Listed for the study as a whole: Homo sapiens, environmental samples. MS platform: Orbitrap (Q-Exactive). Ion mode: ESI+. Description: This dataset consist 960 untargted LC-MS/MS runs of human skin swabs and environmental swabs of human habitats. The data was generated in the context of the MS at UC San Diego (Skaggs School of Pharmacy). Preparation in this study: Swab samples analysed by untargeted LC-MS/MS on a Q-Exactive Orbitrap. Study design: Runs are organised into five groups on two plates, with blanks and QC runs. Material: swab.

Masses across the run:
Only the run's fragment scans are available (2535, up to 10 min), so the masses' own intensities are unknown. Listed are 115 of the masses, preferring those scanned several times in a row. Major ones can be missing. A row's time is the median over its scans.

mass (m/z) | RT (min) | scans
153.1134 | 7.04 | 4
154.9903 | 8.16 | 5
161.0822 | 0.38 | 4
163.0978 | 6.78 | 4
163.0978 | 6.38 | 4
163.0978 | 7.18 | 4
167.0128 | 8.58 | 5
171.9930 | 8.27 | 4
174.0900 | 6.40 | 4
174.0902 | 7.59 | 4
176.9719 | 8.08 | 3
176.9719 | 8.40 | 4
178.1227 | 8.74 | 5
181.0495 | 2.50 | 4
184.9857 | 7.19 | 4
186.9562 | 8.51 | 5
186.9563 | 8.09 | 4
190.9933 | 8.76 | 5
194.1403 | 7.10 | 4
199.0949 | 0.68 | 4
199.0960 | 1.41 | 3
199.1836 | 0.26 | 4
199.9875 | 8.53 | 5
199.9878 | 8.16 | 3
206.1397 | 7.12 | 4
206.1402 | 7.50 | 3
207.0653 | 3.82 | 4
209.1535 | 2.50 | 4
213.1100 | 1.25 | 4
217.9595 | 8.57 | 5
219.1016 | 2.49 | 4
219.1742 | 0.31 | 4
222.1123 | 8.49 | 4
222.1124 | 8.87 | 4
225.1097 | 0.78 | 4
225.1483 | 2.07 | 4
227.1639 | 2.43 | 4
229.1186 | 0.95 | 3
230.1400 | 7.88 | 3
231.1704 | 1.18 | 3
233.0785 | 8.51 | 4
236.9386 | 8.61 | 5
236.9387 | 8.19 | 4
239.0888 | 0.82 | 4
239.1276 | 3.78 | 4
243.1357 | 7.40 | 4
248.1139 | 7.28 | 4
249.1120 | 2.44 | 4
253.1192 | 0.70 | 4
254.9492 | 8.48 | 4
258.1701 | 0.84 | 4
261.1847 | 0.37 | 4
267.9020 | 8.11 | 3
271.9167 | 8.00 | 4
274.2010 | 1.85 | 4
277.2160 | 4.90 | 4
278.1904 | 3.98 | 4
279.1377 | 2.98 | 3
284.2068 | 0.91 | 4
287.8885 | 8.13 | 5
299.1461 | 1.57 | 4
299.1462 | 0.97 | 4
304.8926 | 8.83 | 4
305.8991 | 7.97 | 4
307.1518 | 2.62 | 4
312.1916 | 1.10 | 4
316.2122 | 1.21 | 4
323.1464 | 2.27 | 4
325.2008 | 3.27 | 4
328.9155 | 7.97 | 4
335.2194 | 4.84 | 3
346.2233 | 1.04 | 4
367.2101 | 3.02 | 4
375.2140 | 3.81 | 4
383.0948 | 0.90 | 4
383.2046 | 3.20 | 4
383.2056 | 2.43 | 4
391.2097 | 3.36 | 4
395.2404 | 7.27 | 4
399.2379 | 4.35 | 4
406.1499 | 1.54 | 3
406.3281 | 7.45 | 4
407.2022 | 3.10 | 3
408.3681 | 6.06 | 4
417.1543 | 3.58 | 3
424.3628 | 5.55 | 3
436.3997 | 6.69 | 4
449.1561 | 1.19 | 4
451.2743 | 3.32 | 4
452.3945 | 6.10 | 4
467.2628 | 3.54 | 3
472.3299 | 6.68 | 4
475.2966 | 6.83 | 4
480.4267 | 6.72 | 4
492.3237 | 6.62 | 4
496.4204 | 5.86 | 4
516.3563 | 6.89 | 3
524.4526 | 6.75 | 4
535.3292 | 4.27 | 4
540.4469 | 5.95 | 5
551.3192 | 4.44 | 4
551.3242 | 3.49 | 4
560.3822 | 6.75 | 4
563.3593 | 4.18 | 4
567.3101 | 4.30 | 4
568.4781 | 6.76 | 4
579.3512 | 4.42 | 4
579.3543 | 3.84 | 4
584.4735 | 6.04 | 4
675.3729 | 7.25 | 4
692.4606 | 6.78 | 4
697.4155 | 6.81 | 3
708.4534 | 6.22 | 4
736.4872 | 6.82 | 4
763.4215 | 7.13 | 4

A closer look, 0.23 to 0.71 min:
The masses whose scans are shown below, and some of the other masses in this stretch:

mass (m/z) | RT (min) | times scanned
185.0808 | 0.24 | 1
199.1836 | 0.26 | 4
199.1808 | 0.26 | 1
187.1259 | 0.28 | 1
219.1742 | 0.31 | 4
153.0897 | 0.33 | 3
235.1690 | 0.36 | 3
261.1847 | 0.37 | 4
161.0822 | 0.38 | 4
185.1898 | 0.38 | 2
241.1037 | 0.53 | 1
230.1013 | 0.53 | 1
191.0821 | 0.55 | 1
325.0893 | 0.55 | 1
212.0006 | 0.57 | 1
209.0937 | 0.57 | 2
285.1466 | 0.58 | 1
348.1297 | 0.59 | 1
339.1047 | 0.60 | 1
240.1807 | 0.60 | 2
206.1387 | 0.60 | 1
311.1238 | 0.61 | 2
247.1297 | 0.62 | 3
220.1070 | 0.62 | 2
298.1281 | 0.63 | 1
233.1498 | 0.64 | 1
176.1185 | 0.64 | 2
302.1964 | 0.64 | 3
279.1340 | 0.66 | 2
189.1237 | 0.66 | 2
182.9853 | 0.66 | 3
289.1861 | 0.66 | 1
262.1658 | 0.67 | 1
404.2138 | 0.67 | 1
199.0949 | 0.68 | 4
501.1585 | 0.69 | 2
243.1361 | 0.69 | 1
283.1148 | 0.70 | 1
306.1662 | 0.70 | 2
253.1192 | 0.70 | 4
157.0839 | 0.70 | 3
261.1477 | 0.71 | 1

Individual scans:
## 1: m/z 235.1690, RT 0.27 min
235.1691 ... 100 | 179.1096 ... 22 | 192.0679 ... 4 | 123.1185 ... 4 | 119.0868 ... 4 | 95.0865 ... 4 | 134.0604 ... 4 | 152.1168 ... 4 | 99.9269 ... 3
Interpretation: Composition C15H23O2+; not identified further. This scan alone may not settle the call.

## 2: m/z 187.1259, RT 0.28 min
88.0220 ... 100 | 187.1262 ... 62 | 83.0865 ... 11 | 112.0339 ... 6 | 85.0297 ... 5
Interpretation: Ion C9H19N2S+, likely [M+H]+ of C9H18N2S; structure open.
Annotated peaks:
- m/z 187.1262 C9H19N2S+ precursor
- m/z 88.0220 C3H6NS+
- m/z 83.0865 C6H11+

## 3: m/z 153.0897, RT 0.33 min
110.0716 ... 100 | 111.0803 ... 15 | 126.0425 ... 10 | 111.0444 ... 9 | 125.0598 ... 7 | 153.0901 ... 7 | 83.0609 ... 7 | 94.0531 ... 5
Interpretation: Ion C9H13O2+, likely [M+H]+ of C9H12O2; structure open.

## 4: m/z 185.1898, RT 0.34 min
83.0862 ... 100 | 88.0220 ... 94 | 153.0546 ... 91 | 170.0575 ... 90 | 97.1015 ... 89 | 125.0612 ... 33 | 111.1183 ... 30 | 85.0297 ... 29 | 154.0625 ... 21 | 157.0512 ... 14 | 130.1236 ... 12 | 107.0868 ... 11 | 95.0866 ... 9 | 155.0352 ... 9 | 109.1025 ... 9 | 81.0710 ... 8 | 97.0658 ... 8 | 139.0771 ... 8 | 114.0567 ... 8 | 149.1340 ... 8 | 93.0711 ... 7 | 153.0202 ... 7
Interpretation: Ion C12H25O+, likely [M+H]+ of C12H24O; structure open. Much of the strong signal is not assigned to this ion.

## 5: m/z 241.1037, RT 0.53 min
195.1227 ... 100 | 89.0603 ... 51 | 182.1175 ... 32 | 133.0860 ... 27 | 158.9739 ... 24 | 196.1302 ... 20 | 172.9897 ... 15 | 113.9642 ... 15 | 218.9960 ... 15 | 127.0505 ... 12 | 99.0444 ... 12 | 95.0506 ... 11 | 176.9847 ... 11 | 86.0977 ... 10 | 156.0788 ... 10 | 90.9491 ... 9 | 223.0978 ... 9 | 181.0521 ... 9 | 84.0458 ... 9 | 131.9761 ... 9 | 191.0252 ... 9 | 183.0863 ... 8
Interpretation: Fragments with one fitting formula: 99.0444 C5H7O2+, 89.0603 C4H9O2+. Commonly read as 89.0603 (polyethylene glycol unit), though other structures fit.

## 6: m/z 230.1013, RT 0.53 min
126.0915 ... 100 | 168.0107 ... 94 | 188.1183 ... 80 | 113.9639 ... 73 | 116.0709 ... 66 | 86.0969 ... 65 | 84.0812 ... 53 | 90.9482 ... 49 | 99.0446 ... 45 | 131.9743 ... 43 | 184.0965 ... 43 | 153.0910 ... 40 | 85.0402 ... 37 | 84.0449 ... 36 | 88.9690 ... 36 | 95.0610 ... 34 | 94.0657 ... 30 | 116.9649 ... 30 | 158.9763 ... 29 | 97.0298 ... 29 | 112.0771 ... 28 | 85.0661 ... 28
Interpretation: Tentative composition C10H16NO5+. This scan alone may not settle the call. Much of the strong signal is not assigned to this ion.

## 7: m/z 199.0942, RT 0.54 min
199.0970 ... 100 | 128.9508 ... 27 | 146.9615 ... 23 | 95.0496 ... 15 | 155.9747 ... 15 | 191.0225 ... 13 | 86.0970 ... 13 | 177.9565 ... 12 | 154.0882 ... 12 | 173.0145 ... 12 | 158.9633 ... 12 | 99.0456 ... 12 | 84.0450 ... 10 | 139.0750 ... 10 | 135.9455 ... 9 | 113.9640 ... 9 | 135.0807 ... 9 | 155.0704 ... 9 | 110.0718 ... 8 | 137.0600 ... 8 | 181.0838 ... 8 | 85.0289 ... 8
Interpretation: Precursor loses H2O to 181.0838.

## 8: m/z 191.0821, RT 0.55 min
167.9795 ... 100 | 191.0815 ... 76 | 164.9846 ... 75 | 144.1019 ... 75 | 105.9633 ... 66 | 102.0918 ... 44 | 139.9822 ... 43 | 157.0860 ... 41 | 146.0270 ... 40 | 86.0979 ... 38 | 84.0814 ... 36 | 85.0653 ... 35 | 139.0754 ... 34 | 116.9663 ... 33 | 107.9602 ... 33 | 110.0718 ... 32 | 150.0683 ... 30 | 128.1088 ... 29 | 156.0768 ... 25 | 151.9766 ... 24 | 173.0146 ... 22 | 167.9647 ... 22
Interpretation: Fragments with one fitting formula: 85.0653 C5H9O+.

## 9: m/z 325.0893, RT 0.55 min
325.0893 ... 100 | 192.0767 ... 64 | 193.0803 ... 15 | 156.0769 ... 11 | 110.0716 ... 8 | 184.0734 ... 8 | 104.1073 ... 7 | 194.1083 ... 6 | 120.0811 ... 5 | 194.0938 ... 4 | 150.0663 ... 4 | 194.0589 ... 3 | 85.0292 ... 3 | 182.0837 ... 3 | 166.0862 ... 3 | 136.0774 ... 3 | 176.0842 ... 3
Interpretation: Tentative composition C13H18NaO8+. This scan alone may not settle the call.
Annotated peaks:
- m/z 325.0893 C13H18NaO8+ precursor
- m/z 85.0292 C4H5O2+

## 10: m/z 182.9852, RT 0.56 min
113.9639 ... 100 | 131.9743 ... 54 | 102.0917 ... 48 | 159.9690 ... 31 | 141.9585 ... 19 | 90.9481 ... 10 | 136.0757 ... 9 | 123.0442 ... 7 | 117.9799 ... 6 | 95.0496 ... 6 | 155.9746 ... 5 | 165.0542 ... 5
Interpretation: Reads as iron adduct ion (FeC5H7N2O2+).

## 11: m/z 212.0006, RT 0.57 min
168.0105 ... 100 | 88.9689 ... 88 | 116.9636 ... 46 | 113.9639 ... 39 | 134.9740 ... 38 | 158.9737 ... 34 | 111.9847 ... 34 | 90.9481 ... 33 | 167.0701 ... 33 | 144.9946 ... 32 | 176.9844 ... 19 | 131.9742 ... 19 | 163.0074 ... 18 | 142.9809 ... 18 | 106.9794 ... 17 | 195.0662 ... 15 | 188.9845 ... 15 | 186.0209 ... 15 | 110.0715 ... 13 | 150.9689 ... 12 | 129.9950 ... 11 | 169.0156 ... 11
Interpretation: Reads as iron adduct ion (FeC7H10NO3+).

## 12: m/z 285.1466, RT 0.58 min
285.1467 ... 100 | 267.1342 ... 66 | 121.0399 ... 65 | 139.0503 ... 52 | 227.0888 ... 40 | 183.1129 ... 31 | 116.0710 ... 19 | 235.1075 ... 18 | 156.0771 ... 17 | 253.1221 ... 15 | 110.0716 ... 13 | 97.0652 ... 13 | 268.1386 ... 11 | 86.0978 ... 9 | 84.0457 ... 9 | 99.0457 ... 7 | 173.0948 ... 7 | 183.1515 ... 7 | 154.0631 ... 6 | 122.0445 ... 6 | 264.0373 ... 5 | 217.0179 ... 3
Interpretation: Fragments with one fitting formula: 139.0503 C6H7N2O2+, 116.0710 C5H10NO2+, 97.0652 C6H9O+.

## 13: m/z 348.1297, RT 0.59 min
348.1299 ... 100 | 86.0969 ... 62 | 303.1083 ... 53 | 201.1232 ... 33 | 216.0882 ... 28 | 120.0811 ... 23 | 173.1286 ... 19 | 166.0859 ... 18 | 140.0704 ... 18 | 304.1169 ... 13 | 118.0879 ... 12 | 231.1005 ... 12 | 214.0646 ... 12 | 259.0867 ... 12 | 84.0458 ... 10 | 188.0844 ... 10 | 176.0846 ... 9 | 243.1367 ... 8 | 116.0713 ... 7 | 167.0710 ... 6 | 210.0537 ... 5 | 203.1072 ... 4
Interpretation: [M+H]+ of C15H17N5O5; best candidate, uncertain: Kinetin Riboside, OCC1OC(n2cnc3c(NCc4ccco4)ncnc32)C(O)C1O.
Annotated peaks:
- m/z 348.1299 C15H18N5O5+ precursor
- m/z 304.1169 C14H16N4O4+•
- m/z 303.1083 C14H15N4O4+
- m/z 259.0867 C15H9N5+•
- m/z 243.1367 C14H17N3O+•
- m/z 216.0882 C10H10N5O+
- m/z 188.0844 C12H12O2+•
- m/z 167.0710 C9H11O3+
- m/z 166.0859 C9H12NO2+
- m/z 140.0704 C7H10NO2+
- m/z 120.0811 C8H10N+
- m/z 116.0713 C5H10NO2+
- m/z 86.0969 C5H12N+
Ranked candidates for C15H17N5O5 [M+H]+:
- 0.52 Kinetin Riboside, OCC1OC(n2cnc3c(NCc4ccco4)ncnc32)C(O)C1O
- 0.48 none of these

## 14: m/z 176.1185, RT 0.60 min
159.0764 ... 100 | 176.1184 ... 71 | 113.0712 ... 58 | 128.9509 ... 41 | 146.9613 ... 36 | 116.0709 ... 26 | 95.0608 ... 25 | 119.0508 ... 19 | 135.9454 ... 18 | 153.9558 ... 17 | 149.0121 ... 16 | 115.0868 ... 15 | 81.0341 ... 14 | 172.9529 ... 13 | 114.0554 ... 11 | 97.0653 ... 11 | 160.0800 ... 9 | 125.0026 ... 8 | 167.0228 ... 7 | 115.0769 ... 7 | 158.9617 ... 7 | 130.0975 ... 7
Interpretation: Tentative composition C10H14N3+. This scan alone may not settle the call. Much of the strong signal is not assigned to this ion.

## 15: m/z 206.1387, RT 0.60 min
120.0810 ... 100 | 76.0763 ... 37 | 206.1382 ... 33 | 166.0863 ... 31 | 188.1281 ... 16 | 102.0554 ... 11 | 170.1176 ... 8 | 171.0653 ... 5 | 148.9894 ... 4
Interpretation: [M+H]+ of C9H19NO4, probably Dexpanthenol, CC(C)(CO)C(O)C(=O)NCCCO.
Annotated peaks:
- m/z 206.1382 C9H20NO4+ precursor
- m/z 188.1281 C9H18NO3+
- m/z 170.1176 C9H16NO2+
- m/z 120.0810 C8H10N+
- m/z 102.0554 C4H8NO2+
- m/z 76.0763 C3H10NO+
Ranked candidates for C9H19NO4 [M+H]+:
- 0.73 Dexpanthenol, CC(C)(CO)C(O)C(=O)NCCCO
- 0.27 none of these

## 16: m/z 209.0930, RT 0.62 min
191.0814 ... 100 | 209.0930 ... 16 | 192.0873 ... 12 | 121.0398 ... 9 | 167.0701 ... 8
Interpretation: Tentative composition C10H13N2O3+.
Annotated peaks:
- m/z 209.0930 C10H13N2O3+ precursor
- m/z 191.0814 C10H11N2O2+
- m/z 167.0701 C9H11O3+
- m/z 121.0398 C6H5N2O+

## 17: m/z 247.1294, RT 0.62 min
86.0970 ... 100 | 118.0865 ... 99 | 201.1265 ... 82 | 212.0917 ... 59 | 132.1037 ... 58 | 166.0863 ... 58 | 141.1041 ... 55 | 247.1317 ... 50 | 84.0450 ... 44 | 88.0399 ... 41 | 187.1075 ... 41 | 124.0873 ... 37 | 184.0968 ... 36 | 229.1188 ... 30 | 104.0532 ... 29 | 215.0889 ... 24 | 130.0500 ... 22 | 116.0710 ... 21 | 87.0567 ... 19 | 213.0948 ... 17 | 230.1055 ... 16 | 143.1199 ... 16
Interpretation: Ion C10H19N2O5+, likely [M+H]+ of C10H18N2O5; structure open.
Annotated peaks:
- m/z 247.1317 C10H19N2O5+ precursor
- m/z 229.1188 C10H17N2O4+
- m/z 212.0917 C10H14NO4+
- m/z 187.1075 C8H15N2O3+
- m/z 184.0968 C9H14NO3+
- m/z 166.0863 C9H12NO2+
- m/z 130.0500 C5H8NO3+
- m/z 118.0865 C5H12NO2+
- m/z 116.0710 C5H10NO2+
- m/z 88.0399 C3H6NO2+
- m/z 86.0970 C5H12N+
- m/z 84.0450 C4H6NO+

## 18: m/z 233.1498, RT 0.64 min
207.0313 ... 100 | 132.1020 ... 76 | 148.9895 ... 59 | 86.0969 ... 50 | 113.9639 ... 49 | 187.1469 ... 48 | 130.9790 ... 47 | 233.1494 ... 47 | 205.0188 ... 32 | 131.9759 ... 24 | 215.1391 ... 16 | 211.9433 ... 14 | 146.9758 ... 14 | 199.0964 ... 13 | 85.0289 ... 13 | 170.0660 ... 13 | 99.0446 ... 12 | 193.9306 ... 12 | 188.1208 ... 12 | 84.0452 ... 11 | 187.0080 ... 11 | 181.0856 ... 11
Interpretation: Ion C10H21N2O4+, likely [M+H]+ of C10H20N2O4; structure open. Much of the strong signal is not assigned to this ion.

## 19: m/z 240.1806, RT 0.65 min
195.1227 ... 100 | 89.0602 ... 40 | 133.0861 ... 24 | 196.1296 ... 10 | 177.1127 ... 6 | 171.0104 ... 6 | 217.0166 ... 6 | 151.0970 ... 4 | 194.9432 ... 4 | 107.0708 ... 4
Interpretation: [M+NH4]+ of C10H22O5, probably 3,6,9,12-Tetraoxatetradecan-1-ol, CCOCCOCCOCCOCCO. Likely class: Organooxygen compounds. This scan alone may not settle the call.
Annotated peaks:
- m/z 195.1227 C8H19O5+
- m/z 177.1127 C8H17O4+
- m/z 151.0970 C6H15O4+
- m/z 107.0708 C4H11O3+
- m/z 89.0602 C4H9O2+
Ranked candidates for C10H22O5 [M+NH4]+:
- 0.72 3,6,9,12-Tetraoxatetradecan-1-ol, CCOCCOCCOCCOCCO
- 0.28 none of these

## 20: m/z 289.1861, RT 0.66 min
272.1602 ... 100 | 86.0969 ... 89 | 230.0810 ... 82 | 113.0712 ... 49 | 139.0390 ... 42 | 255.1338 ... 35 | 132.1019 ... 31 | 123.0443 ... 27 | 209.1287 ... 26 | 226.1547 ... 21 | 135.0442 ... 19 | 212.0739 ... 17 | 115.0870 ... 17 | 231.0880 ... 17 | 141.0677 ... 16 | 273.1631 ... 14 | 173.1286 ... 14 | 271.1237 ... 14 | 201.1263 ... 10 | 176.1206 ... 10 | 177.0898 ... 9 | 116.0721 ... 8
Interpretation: Tentative composition C12H25N4O4+.
Annotated peaks:
- m/z 272.1602 C12H22N3O4+
- m/z 226.1547 C11H20N3O2+
- m/z 209.1287 C11H17N2O2+
- m/z 201.1263 C12H15N3+•
- m/z 173.1286 C8H17N2O2+
- m/z 139.0390 C7H7O3+
- m/z 135.0442 C8H7O2+
- m/z 132.1019 C6H14NO2+
- m/z 123.0443 C7H7O2+
- m/z 115.0870 C5H11N2O+
- m/z 113.0712 C5H9N2O+
- m/z 86.0969 C5H12N+

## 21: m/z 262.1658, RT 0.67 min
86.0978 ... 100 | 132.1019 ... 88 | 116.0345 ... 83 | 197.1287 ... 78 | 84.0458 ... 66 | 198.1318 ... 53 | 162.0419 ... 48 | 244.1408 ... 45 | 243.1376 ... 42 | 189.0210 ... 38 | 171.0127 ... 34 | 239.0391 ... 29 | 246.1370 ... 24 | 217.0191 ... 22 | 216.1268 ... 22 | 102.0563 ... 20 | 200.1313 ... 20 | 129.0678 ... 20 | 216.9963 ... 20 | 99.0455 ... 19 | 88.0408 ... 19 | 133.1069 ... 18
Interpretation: Composition C12H24NO5+; not identified further. This scan alone may not settle the call.

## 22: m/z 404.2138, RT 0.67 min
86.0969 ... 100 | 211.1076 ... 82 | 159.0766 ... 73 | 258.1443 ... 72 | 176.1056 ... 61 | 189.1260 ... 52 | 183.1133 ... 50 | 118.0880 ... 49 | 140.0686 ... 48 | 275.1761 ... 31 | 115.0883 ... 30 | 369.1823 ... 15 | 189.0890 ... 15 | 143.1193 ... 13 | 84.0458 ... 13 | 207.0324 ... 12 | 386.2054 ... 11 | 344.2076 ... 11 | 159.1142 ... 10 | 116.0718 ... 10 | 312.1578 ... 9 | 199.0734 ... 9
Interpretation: Tentatively CC(C)C(NC(=O)C(N)CCC(=O)O)C(=O)NC(CCCNC(N)=O)C(=O)O or a related isomer (C16H29N5O7, [M+H]+).
Annotated peaks:
- m/z 386.2054 C16H28N5O6+
- m/z 344.2076 C15H28N4O5+•
- m/z 258.1443 C11H20N3O4+
- m/z 211.1076 C10H15N2O3+
- m/z 189.1260 C11H15N3+•
- m/z 189.0890 C10H11N3O+•
- m/z 183.1133 C9H15N2O2+
- m/z 176.1056 C9H12N4+•
- m/z 159.0766 C6H11N2O3+
- m/z 140.0686 C5H8N4O+•
- m/z 86.0969 C5H12N+

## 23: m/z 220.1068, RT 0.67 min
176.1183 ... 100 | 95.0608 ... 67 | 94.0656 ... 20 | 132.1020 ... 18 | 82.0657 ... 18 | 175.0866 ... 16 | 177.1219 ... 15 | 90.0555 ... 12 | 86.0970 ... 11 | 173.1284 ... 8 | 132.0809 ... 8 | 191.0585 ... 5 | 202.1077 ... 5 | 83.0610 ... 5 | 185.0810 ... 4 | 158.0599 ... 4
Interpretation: Ion C11H14N3O2+, likely [M+H]+ of C11H13N3O2; structure open.
Annotated peaks:
- m/z 176.1183 C10H14N3+
- m/z 175.0866 C10H11N2O+
- m/z 158.0599 C10H8NO+
- m/z 132.0809 C9H10N+
- m/z 95.0608 C5H7N2+
- m/z 94.0656 C6H8N+
- m/z 90.0555 C3H8NO2+
- m/z 83.0610 C4H7N2+
- m/z 82.0657 C5H8N+

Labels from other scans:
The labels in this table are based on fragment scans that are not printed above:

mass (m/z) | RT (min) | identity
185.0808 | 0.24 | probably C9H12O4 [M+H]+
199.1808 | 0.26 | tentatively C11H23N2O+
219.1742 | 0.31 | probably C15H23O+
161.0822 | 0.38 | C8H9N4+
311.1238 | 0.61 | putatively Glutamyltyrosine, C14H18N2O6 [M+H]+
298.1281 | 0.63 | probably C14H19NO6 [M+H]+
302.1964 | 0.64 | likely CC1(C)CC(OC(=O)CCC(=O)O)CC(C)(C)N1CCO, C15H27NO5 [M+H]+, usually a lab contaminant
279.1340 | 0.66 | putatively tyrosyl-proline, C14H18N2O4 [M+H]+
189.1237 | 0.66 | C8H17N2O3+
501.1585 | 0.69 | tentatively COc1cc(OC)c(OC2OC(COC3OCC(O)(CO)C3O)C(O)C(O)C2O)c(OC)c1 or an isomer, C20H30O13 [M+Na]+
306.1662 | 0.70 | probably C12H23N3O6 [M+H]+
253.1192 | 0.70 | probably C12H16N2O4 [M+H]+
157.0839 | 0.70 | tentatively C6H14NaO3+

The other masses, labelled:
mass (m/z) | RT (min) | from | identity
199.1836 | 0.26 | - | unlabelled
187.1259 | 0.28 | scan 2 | probably C9H18N2S [M+H]+
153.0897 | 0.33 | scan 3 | probably C9H12O2 [M+H]+
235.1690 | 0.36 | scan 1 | probably C15H23O2+
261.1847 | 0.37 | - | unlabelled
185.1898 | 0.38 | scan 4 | probably C12H24O [M+H]+ (the spectrum may be mixed)
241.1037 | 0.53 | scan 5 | unlabelled
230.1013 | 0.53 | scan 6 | tentatively C10H16NO5+ (the spectrum may be mixed)
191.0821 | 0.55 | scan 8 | unlabelled
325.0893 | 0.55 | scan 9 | tentatively C13H18NaO8+
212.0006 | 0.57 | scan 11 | probably an iron adduct ion
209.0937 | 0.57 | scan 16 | tentatively C10H13N2O3+
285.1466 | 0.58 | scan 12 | unlabelled
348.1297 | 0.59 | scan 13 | tentatively Kinetin Riboside, C15H17N5O5 [M+H]+
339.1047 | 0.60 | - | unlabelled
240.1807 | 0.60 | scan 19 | likely 3,6,9,12-Tetraoxatetradecan-1-ol, C10H22O5 [M+NH4]+, usually a lab contaminant
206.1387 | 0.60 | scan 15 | likely Dexpanthenol, C9H19NO4 [M+H]+
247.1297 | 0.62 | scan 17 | probably C10H18N2O5 [M+H]+
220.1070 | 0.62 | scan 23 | probably C11H13N3O2 [M+H]+
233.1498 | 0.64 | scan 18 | probably C10H20N2O4 [M+H]+ (the spectrum may be mixed)
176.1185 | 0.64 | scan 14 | tentatively C10H14N3+ (the spectrum may be mixed)
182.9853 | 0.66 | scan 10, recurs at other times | probably an iron adduct ion (perhaps background, or a peak's tail)
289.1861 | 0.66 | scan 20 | tentatively C12H25N4O4+
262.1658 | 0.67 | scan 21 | probably C12H24NO5+
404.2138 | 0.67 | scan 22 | tentatively CC(C)C(NC(=O)C(N)CCC(=O)O)C(=O)NC(CCCNC(N)=O)C(=O)O or an isomer, C16H29N5O7 [M+H]+
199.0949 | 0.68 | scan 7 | unlabelled
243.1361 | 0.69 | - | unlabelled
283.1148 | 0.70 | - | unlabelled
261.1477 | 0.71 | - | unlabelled